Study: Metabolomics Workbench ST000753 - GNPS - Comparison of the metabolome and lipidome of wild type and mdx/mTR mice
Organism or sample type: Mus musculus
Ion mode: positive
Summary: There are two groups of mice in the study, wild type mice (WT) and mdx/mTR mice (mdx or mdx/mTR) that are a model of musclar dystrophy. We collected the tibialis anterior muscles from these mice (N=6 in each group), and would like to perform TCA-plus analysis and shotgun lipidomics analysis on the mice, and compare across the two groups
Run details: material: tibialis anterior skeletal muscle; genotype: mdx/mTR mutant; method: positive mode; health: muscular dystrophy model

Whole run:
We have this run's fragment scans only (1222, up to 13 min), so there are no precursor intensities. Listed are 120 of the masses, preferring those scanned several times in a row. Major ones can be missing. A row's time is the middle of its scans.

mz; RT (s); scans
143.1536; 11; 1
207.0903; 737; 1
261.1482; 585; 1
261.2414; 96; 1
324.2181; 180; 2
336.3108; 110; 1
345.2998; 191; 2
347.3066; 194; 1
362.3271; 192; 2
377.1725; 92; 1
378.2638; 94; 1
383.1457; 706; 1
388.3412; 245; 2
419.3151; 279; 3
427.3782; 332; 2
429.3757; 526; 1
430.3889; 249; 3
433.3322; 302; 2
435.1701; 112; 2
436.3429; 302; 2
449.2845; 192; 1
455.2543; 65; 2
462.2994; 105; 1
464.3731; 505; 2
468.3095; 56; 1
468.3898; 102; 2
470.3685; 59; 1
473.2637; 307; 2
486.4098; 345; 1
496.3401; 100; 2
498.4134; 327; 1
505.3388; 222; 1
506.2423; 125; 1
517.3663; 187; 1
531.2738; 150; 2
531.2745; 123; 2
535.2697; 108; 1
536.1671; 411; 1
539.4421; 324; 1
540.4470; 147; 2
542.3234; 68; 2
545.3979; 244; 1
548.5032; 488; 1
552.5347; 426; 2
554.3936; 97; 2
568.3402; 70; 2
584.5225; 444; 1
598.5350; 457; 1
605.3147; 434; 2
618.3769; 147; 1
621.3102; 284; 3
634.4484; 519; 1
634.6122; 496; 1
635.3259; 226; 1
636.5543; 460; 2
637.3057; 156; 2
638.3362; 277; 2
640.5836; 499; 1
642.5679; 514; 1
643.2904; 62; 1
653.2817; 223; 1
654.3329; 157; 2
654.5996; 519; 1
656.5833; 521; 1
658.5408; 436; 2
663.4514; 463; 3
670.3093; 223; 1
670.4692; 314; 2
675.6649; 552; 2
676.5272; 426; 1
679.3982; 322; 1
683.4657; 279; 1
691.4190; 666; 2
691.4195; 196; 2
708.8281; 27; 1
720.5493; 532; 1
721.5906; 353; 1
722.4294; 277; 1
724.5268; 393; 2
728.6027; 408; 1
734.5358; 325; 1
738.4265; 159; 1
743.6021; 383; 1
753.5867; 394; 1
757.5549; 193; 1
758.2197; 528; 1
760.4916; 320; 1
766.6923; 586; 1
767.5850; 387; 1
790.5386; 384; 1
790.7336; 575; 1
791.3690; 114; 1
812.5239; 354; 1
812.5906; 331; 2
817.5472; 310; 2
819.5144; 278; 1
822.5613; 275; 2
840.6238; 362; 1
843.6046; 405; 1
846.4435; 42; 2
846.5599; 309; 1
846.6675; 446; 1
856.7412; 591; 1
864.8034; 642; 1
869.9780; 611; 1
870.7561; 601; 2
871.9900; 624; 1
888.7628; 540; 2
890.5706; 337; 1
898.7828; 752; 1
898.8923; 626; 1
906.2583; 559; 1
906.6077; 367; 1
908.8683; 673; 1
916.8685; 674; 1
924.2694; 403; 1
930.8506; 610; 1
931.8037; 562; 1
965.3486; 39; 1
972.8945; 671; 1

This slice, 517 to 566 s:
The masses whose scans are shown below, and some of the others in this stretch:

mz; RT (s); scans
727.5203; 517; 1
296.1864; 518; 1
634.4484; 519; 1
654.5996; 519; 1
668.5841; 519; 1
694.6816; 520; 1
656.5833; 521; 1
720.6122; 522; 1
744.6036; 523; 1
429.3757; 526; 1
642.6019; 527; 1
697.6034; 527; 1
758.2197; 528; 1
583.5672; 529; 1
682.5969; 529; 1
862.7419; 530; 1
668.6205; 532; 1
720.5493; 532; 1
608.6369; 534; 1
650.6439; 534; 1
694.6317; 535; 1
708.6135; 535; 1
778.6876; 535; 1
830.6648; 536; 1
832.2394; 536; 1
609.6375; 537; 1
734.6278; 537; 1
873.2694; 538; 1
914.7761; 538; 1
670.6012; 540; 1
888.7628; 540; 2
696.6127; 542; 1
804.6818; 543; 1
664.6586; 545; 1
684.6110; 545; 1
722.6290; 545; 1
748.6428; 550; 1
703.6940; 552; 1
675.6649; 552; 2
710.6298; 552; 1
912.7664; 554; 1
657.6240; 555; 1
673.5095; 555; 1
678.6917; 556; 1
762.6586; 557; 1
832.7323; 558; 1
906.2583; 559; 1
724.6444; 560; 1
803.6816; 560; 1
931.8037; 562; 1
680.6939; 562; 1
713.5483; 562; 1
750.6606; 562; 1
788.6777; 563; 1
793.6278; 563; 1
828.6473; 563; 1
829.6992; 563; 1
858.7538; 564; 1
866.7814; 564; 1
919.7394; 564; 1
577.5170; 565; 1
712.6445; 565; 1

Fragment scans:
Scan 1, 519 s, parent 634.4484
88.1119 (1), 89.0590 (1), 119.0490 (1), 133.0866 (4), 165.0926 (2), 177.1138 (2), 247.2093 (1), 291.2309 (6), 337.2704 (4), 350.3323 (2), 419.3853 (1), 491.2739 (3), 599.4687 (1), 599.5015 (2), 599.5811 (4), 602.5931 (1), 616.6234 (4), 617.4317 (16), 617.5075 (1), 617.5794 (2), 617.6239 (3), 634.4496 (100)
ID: Tentative composition C33H64NO10+.

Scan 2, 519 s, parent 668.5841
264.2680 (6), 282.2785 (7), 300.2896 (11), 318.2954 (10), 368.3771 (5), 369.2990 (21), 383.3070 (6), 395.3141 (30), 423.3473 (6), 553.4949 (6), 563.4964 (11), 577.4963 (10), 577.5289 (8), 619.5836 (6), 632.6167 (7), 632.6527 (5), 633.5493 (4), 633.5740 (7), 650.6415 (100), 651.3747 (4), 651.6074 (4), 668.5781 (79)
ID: Tentative composition C40H78NO6+.

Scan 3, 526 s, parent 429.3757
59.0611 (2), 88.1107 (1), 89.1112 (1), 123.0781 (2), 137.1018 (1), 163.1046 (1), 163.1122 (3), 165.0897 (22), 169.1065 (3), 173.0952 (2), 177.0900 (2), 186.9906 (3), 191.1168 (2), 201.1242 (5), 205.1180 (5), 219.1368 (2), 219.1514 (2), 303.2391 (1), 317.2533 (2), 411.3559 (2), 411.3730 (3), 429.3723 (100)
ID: Fragments with one fitting formula: 163.1122 C11H15O+, 88.1107 C5H14N+, 59.0611 C2H7N2+. Formula candidates: C29H49O2+ 0.18.

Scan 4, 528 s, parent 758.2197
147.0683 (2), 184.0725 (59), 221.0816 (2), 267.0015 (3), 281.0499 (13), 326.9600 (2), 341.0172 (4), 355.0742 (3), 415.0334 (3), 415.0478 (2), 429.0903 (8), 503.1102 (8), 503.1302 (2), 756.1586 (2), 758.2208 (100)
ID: Reads as siloxane background ion. A better scan would help confirm this. Estimated probability 0.93.

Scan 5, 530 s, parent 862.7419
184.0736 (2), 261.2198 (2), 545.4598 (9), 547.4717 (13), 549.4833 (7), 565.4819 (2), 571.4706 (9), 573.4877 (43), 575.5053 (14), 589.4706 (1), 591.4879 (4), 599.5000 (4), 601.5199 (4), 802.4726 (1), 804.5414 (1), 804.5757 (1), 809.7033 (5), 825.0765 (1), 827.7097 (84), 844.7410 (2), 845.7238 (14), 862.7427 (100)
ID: C53H100NO7+; most likely C53H96O7 as [M+NH4]+. No structure assigned. Estimated probability 0.91.
Assigned peaks:
m/z 862.7427 C53H100NO7+ (precursor)
m/z 845.7238 C53H97O7+ (NH3 lost)
m/z 827.7097 C53H95O6+ (H2O + NH3 lost)
m/z 809.7033 C53H93O5+ (2 H2O + NH3 lost)
m/z 601.5199 C39H69O4+
m/z 575.5053 C37H67O4+
m/z 573.4877 C37H65O4+
m/z 549.4833 C35H65O4+
m/z 547.4717 C35H63O4+
m/z 545.4598 C35H61O4+

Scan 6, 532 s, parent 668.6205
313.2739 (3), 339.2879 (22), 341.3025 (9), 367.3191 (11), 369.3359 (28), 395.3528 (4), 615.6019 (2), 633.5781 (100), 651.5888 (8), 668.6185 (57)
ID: DG 38:1, C41H78O5, [M+NH4]+; diacylglycerol by its class-specific fragments.
Assigned peaks:
m/z 668.6185 C41H82NO5+ (precursor)
m/z 651.5888 C41H79O5+ (NH3 lost)
m/z 633.5781 C41H77O4+ (H2O + NH3 lost)
m/z 369.3359 C23H45O3+
m/z 367.3191 C23H43O3+
m/z 341.3025 C21H41O3+
m/z 339.2879 C21H39O3+

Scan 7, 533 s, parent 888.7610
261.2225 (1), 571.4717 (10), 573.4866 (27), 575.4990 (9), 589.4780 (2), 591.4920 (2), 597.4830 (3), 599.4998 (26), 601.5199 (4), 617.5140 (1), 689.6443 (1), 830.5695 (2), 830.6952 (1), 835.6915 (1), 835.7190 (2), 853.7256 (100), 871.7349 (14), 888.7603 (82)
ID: C55H102NO7+; most likely C55H98O7 as [M+NH4]+. No structure assigned. Estimated probability 0.95. Likely class: Glycerolipids.
Assigned peaks:
m/z 888.7603 C55H102NO7+ (precursor)
m/z 871.7349 C55H99O7+ (NH3 lost)
m/z 853.7256 C55H97O6+ (H2O + NH3 lost)
m/z 599.4998 C39H67O4+
m/z 575.4990 C37H67O4+
m/z 573.4866 C37H65O4+
m/z 571.4717 C37H63O4+

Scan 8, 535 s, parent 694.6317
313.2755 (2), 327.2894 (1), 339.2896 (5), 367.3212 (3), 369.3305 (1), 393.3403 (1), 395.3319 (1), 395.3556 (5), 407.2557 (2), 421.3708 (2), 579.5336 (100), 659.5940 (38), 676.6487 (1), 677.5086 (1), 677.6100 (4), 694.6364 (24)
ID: C43H84NO5+; most likely C43H80O5 as [M+NH4]+. No structure assigned. Estimated probability 0.97. Likely class: Glycerolipids.
Assigned peaks:
m/z 694.6364 C43H84NO5+ (precursor)
m/z 659.5940 C43H79O4+ (H2O + NH3 lost)
m/z 579.5336 C37H71O4+
m/z 339.2896 C21H39O3+

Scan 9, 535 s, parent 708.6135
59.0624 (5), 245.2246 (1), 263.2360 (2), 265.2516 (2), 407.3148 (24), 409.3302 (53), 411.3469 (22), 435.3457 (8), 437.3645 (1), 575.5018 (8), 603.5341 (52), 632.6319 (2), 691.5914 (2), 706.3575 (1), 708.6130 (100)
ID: [M+NH4]+ of TG 40:2, C43H78O6 (rule-based lipid annotation).
Assigned peaks:
m/z 708.6130 C43H82NO6+ (precursor)
m/z 691.5914 C43H79O6+ (NH3 lost)
m/z 603.5341 C39H71O4+
m/z 575.5018 C37H67O4+
m/z 435.3457 C27H47O4+
m/z 411.3469 C25H47O4+
m/z 409.3302 C25H45O4+
m/z 407.3148 C25H43O4+

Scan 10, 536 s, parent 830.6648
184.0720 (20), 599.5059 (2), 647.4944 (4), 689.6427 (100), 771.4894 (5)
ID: Composition C47H93NO8P+; not identified further. Estimated probability 1.00. Likely class: Glycerophospholipids.
Assigned peaks:
m/z 689.6427 C45H85O4+
m/z 184.0720 C5H15NO4P+

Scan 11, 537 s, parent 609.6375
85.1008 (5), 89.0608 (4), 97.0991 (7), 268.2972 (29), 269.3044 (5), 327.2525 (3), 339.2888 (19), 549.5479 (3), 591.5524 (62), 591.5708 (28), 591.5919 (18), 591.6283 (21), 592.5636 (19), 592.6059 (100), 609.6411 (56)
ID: Tentative composition C40H82NO2+. What was isolated is the M+1 isotope of that ion.

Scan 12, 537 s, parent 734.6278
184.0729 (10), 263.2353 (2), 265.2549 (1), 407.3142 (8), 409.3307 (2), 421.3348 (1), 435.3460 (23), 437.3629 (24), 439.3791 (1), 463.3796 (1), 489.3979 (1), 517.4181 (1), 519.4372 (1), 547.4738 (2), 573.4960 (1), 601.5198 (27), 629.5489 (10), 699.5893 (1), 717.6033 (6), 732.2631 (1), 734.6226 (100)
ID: [M+NH4]+ of TG 42:3, C45H80O6 (rule-based lipid annotation).
Assigned peaks:
m/z 734.6226 C45H84NO6+ (precursor)
m/z 717.6033 C45H81O6+ (NH3 lost)
m/z 629.5489 C41H73O4+
m/z 601.5198 C39H69O4+
m/z 547.4738 C35H63O4+
m/z 463.3796 C29H51O4+
m/z 437.3629 C27H49O4+
m/z 435.3460 C27H47O4+
m/z 409.3307 C25H45O4+
m/z 407.3142 C25H43O4+
m/z 263.2353 C18H31O+

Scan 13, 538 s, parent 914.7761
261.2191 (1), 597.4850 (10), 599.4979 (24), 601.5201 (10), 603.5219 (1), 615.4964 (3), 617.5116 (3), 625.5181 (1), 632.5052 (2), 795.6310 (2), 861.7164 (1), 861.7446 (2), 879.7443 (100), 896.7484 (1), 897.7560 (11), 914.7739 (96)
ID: C57H104NO7+; most likely C57H100O7 as [M+NH4]+. No structure assigned. Estimated probability 0.96. Likely class: Glycerolipids.
Assigned peaks:
m/z 914.7739 C57H104NO7+ (precursor)
m/z 897.7560 C57H101O7+ (NH3 lost)
m/z 879.7443 C57H99O6+ (H2O + NH3 lost)
m/z 601.5201 C39H69O4+
m/z 599.4979 C39H67O4+
m/z 597.4850 C39H65O4+

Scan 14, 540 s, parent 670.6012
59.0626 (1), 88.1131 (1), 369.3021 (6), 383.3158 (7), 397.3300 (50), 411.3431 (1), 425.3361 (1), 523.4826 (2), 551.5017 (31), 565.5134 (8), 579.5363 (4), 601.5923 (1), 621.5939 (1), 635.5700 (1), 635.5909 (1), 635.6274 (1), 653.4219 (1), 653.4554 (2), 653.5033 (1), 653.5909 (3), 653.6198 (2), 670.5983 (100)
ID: C40H80NO6+; most likely C40H76O6 as [M+NH4]+. No structure assigned. Estimated probability 0.95. Likely class: Glycerolipids.
Assigned peaks:
m/z 670.5983 C40H80NO6+ (precursor)
m/z 551.5017 C35H67O4+
m/z 397.3300 C24H45O4+
m/z 383.3158 C23H43O4+
m/z 369.3021 C22H41O4+

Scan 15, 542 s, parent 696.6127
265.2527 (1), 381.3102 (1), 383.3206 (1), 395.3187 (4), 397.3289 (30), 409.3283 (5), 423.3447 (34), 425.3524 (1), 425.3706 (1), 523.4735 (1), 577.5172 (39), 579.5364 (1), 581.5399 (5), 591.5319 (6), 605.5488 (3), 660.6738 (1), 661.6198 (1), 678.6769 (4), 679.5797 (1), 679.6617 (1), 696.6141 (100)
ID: C42H82NO6+; most likely C42H78O6 as [M+NH4]+. No structure assigned. Estimated probability 0.97. Likely class: Glycerolipids.
Assigned peaks:
m/z 696.6141 C42H82NO6+ (precursor)
m/z 605.5488 C39H73O4+ (C3H9NO2 lost)
m/z 591.5319 C38H71O4+
m/z 577.5172 C37H69O4+
m/z 423.3447 C26H47O4+
m/z 409.3283 C25H45O4+
m/z 397.3289 C24H45O4+

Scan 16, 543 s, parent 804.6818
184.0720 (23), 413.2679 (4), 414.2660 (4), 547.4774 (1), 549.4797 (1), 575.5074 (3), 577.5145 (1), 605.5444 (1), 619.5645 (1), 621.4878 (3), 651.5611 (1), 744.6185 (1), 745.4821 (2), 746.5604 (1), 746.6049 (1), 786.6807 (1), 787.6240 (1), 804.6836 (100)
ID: Lipid: PC O-38:0 (C46H94NO7P, [M+H]+). Only the total of carbons and double bonds is known.
Assigned peaks:
m/z 804.6836 C46H95NO7P+ (precursor)
m/z 746.6049 C42H85NO7P+ (C4H10 lost)
m/z 621.4878 C34H70O7P+
m/z 184.0720 C5H15NO4P+

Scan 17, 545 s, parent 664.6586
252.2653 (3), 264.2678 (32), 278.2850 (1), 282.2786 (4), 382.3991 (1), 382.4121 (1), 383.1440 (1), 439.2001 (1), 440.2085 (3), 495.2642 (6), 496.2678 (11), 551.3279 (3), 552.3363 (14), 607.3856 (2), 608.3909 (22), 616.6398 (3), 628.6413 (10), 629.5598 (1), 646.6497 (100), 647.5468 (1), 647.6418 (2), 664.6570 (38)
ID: ceramide; Cer 18:1;O2/25:0; C43H85NO3; [M+H]+.
Assigned peaks:
m/z 664.6570 C43H86NO3+ (precursor)
m/z 646.6497 C43H84NO2+ (H2O lost)
m/z 628.6413 C43H82NO+ (2 H2O lost)
m/z 264.2678 C18H34N+

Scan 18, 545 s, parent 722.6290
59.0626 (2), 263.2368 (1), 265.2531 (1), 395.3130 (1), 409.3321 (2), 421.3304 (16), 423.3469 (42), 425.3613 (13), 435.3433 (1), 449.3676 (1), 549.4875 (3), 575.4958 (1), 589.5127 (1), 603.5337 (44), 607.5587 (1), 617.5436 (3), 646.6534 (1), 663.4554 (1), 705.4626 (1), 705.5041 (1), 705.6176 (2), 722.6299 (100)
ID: C44H84NO6+; most likely C44H80O6 as [M+NH4]+. No structure assigned. Estimated probability 0.99. Likely class: Glycerolipids.
Assigned peaks:
m/z 722.6299 C44H84NO6+ (precursor)
m/z 603.5337 C39H71O4+
m/z 549.4875 C35H65O4+
m/z 425.3613 C26H49O4+
m/z 423.3469 C26H47O4+
m/z 421.3304 C26H45O4+

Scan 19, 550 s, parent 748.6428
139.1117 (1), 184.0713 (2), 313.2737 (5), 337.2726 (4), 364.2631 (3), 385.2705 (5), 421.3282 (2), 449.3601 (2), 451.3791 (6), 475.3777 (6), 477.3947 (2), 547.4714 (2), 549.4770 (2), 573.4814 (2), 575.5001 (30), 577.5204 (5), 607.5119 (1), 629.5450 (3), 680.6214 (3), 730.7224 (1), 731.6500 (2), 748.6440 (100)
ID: Lipid: TG 43:3 (C46H82O6, [M+NH4]+). Only the total of carbons and double bonds is known.
Assigned peaks:
m/z 748.6440 C46H86NO6+ (precursor)
m/z 680.6214 C42H82NO5+ (C4H4O lost)
m/z 629.5450 C41H73O4+
m/z 577.5204 C37H69O4+
m/z 575.5001 C37H67O4+
m/z 547.4714 C35H63O4+
m/z 477.3947 C30H53O4+
m/z 475.3777 C30H51O4+
m/z 451.3791 C28H51O4+
m/z 449.3601 C28H49O4+
m/z 421.3282 C26H45O4+
m/z 385.2705 C25H37O3+
m/z 364.2631 C25H34NO+
m/z 337.2726 C21H37O3+
m/z 313.2737 C19H37O3+
m/z 139.1117 C9H15O+

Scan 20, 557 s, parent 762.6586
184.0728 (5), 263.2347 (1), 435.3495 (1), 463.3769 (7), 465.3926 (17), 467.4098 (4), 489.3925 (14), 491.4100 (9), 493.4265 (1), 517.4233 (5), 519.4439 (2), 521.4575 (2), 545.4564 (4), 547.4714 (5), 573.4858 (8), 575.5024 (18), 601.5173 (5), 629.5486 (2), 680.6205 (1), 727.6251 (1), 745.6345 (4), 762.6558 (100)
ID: Level 3: TG 44:3 | C47H84O6 | [M+NH4]+. Only the total of carbons and double bonds is known.
Assigned peaks:
m/z 762.6558 C47H88NO6+ (precursor)
m/z 745.6345 C47H85O6+ (NH3 lost)
m/z 727.6251 C47H83O5+ (H2O + NH3 lost)
m/z 680.6205 C42H82NO5+ (C5H6O lost)
m/z 629.5486 C41H73O4+
m/z 601.5173 C39H69O4+
m/z 575.5024 C37H67O4+
m/z 573.4858 C37H65O4+
m/z 547.4714 C35H63O4+
m/z 545.4564 C35H61O4+
m/z 521.4575 C33H61O4+
m/z 519.4439 C33H59O4+
m/z 517.4233 C33H57O4+
m/z 493.4265 C31H57O4+
m/z 491.4100 C31H55O4+
m/z 489.3925 C31H53O4+
m/z 467.4098 C29H55O4+
m/z 465.3926 C29H53O4+
m/z 463.3769 C29H51O4+
m/z 435.3495 C27H47O4+
m/z 263.2347 C18H31O+

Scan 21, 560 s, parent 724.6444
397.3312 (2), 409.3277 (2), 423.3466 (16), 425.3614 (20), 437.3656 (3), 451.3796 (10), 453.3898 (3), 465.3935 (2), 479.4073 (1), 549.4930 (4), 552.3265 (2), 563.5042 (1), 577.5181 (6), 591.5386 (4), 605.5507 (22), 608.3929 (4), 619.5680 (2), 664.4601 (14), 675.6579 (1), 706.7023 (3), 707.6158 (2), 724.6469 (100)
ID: Level 3: TG 41:1 | C44H82O6 | [M+NH4]+. Only the total of carbons and double bonds is known.
Assigned peaks:
m/z 724.6469 C44H86NO6+ (precursor)
m/z 707.6158 C44H83O6+ (NH3 lost)
m/z 605.5507 C39H73O4+
m/z 591.5386 C41H69NO+•
m/z 577.5181 C37H69O4+
m/z 563.5042 C36H67O4+
m/z 479.4073 C30H55O4+
m/z 465.3935 C29H53O4+
m/z 453.3898 C28H53O4+
m/z 451.3796 C28H51O4+
m/z 425.3614 C26H49O4+
m/z 423.3466 C26H47O4+
m/z 409.3277 C25H45O4+
m/z 397.3312 C24H45O4+

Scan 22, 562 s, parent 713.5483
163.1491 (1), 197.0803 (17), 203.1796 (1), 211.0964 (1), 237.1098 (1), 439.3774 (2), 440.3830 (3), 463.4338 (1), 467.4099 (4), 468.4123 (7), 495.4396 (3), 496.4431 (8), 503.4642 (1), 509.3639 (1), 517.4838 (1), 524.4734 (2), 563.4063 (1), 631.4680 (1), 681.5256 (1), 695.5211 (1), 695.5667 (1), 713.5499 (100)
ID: Tentative composition C48H73O4+. Estimated probability 0.59.
Assigned peaks:
m/z 713.5499 C48H73O4+ (precursor)
m/z 681.5256 C47H69O3+ (CH4O lost)
m/z 563.4063 C37H55O4+
m/z 495.4396 C31H59O4+
m/z 467.4099 C29H55O4+
m/z 439.3774 C27H51O4+
m/z 203.1796 C15H23+
m/z 197.0803 C10H13O4+

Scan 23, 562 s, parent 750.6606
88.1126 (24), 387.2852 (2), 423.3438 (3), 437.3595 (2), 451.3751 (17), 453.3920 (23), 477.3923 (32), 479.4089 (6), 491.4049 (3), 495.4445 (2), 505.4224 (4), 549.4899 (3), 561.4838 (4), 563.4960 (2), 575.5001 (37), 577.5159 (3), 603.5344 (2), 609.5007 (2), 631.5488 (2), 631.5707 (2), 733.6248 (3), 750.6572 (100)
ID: Formula only (level 4): ion C46H88NO6+; adduct uncertain.
Assigned peaks:
m/z 750.6572 C46H88NO6+ (precursor)
m/z 603.5344 C39H71O4+
m/z 577.5159 C37H69O4+
m/z 575.5001 C37H67O4+
m/z 561.4838 C36H65O4+
m/z 549.4899 C35H65O4+
m/z 505.4224 C32H57O4+
m/z 491.4049 C31H55O4+
m/z 479.4089 C30H55O4+
m/z 477.3923 C30H53O4+
m/z 453.3920 C28H53O4+
m/z 451.3751 C28H51O4+
m/z 437.3595 C27H49O4+
m/z 423.3438 C26H47O4+

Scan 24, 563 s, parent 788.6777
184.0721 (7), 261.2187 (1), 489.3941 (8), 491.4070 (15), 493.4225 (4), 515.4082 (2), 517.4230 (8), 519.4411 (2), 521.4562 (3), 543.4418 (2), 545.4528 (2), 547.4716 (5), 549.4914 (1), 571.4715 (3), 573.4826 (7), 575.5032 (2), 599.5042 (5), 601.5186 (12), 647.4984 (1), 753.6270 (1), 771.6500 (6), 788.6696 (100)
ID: [M+NH4]+ of TG 46:4, C49H86O6 (rule-based lipid annotation). Only the total of carbons and double bonds is known.
Assigned peaks:
m/z 788.6696 C49H90NO6+ (precursor)
m/z 771.6500 C49H87O6+ (NH3 lost)
m/z 601.5186 C39H69O4+
m/z 599.5042 C39H67O4+
m/z 575.5032 C37H67O4+
m/z 573.4826 C37H65O4+
m/z 571.4715 C37H63O4+
m/z 547.4716 C35H63O4+
m/z 545.4528 C35H61O4+
m/z 543.4418 C35H59O4+
m/z 521.4562 C33H61O4+
m/z 519.4411 C33H59O4+
m/z 517.4230 C33H57O4+
m/z 515.4082 C33H55O4+
m/z 493.4225 C31H57O4+
m/z 491.4070 C31H55O4+
m/z 489.3941 C31H53O4+

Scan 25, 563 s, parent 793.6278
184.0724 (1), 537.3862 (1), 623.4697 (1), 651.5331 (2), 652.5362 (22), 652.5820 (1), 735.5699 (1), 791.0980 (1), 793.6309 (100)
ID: Comes out with scan 24, and together they fit one molecule, C49H86O6, as [M+NH4]+ there and [M+Na]+ here. The ion is then C49H86NaO6+.
Assigned peaks:
m/z 793.6309 C49H86NaO6+ (precursor)
m/z 652.5362 C41H73NaO4+•

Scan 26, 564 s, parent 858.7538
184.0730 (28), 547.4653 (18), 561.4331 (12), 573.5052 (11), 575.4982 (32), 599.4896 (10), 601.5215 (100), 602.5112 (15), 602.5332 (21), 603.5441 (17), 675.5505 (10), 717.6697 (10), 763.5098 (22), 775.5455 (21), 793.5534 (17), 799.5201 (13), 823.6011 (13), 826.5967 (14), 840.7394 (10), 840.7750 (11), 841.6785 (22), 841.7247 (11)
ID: Composition C54H100NO6+; not identified further. Estimated probability 0.99. Likely class: Glycerolipids.
Assigned peaks:
m/z 841.7247 C54H97O6+ (NH3 lost)
m/z 840.7394 C54H98NO5+ (H2O lost)
m/z 717.6697 C47H89O4+
m/z 675.5505 C42H75O6+
m/z 602.5332 C35H72NO6+
m/z 602.5112 C38H68NO4+
m/z 601.5215 C39H69O4+
m/z 599.4896 C38H65NO4+•
m/z 575.4982 C37H67O4+
m/z 573.5052 C34H69O6+

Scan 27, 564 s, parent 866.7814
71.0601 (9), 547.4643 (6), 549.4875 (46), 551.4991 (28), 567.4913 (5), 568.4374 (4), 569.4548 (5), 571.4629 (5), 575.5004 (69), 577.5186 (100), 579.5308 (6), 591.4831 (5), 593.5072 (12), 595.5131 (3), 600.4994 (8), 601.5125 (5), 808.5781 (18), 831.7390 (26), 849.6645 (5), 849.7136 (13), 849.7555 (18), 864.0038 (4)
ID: Losses from the precursor: NH3 to 849.7555, H2O + NH3 to 831.7390. Fragments with one fitting formula: 71.0601 C3H7N2+. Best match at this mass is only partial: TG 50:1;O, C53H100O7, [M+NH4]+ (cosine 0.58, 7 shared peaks).

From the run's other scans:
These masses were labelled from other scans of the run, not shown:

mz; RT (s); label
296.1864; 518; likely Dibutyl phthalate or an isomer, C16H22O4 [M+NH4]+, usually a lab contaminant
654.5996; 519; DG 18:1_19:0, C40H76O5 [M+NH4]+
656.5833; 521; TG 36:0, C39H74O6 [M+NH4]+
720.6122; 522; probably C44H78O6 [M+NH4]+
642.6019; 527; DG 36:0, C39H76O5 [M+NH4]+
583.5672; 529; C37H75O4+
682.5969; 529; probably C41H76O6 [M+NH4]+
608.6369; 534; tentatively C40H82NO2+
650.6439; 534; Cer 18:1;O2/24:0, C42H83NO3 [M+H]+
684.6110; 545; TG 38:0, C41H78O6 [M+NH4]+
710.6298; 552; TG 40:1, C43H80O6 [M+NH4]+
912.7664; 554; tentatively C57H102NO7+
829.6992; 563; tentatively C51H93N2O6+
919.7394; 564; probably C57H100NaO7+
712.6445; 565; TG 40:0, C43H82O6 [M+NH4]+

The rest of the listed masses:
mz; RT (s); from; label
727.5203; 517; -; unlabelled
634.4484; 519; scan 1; tentatively C33H64NO10+
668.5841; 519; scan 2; tentatively C40H78NO6+
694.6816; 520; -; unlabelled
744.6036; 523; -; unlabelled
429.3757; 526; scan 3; unlabelled
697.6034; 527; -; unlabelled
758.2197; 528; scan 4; probably a siloxane background ion
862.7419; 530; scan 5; probably C53H96O7 [M+NH4]+
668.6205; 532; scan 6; DG 38:1, C41H78O5 [M+NH4]+
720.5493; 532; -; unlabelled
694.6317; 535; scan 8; probably C43H80O5 [M+NH4]+
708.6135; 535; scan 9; TG 40:2, C43H78O6 [M+NH4]+
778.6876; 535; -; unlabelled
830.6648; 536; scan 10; C47H93NO8P+
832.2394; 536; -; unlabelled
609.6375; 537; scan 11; perhaps an isotope peak of C40H82NO2+
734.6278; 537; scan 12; TG 42:3, C45H80O6 [M+NH4]+
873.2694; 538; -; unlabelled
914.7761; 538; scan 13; probably C57H100O7 [M+NH4]+
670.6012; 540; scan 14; probably C40H76O6 [M+NH4]+
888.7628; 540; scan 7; probably C55H98O7 [M+NH4]+
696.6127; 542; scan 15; probably C42H78O6 [M+NH4]+
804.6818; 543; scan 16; PC O-38:0, C46H94NO7P [M+H]+
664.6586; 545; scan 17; Cer 18:1;O2/25:0, C43H85NO3 [M+H]+
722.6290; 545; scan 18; probably C44H80O6 [M+NH4]+
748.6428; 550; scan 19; TG 43:3, C46H82O6 [M+NH4]+
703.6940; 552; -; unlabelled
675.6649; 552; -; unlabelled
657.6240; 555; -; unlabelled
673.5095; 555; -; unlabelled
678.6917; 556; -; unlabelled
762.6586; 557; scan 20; TG 44:3, C47H84O6 [M+NH4]+
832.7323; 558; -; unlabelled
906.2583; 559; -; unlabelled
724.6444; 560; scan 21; TG 41:1, C44H82O6 [M+NH4]+
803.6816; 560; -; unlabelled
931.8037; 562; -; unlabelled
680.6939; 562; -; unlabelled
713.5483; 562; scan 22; tentatively C48H73O4+
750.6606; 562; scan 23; C46H88NO6+
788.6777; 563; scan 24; TG 46:4, C49H86O6 [M+NH4]+
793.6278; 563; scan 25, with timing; probably [M+Na]+ of the molecule that gives 788.6777 (TG 46:4)
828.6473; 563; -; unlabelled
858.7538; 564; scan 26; C54H100NO6+
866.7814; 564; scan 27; unlabelled
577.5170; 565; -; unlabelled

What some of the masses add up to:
- At 563 s, 2 masses probably come from one molecule, TG 46:4 (C49H86O6): 788.6777 [M+NH4]+ and 793.6278 [M+Na]+.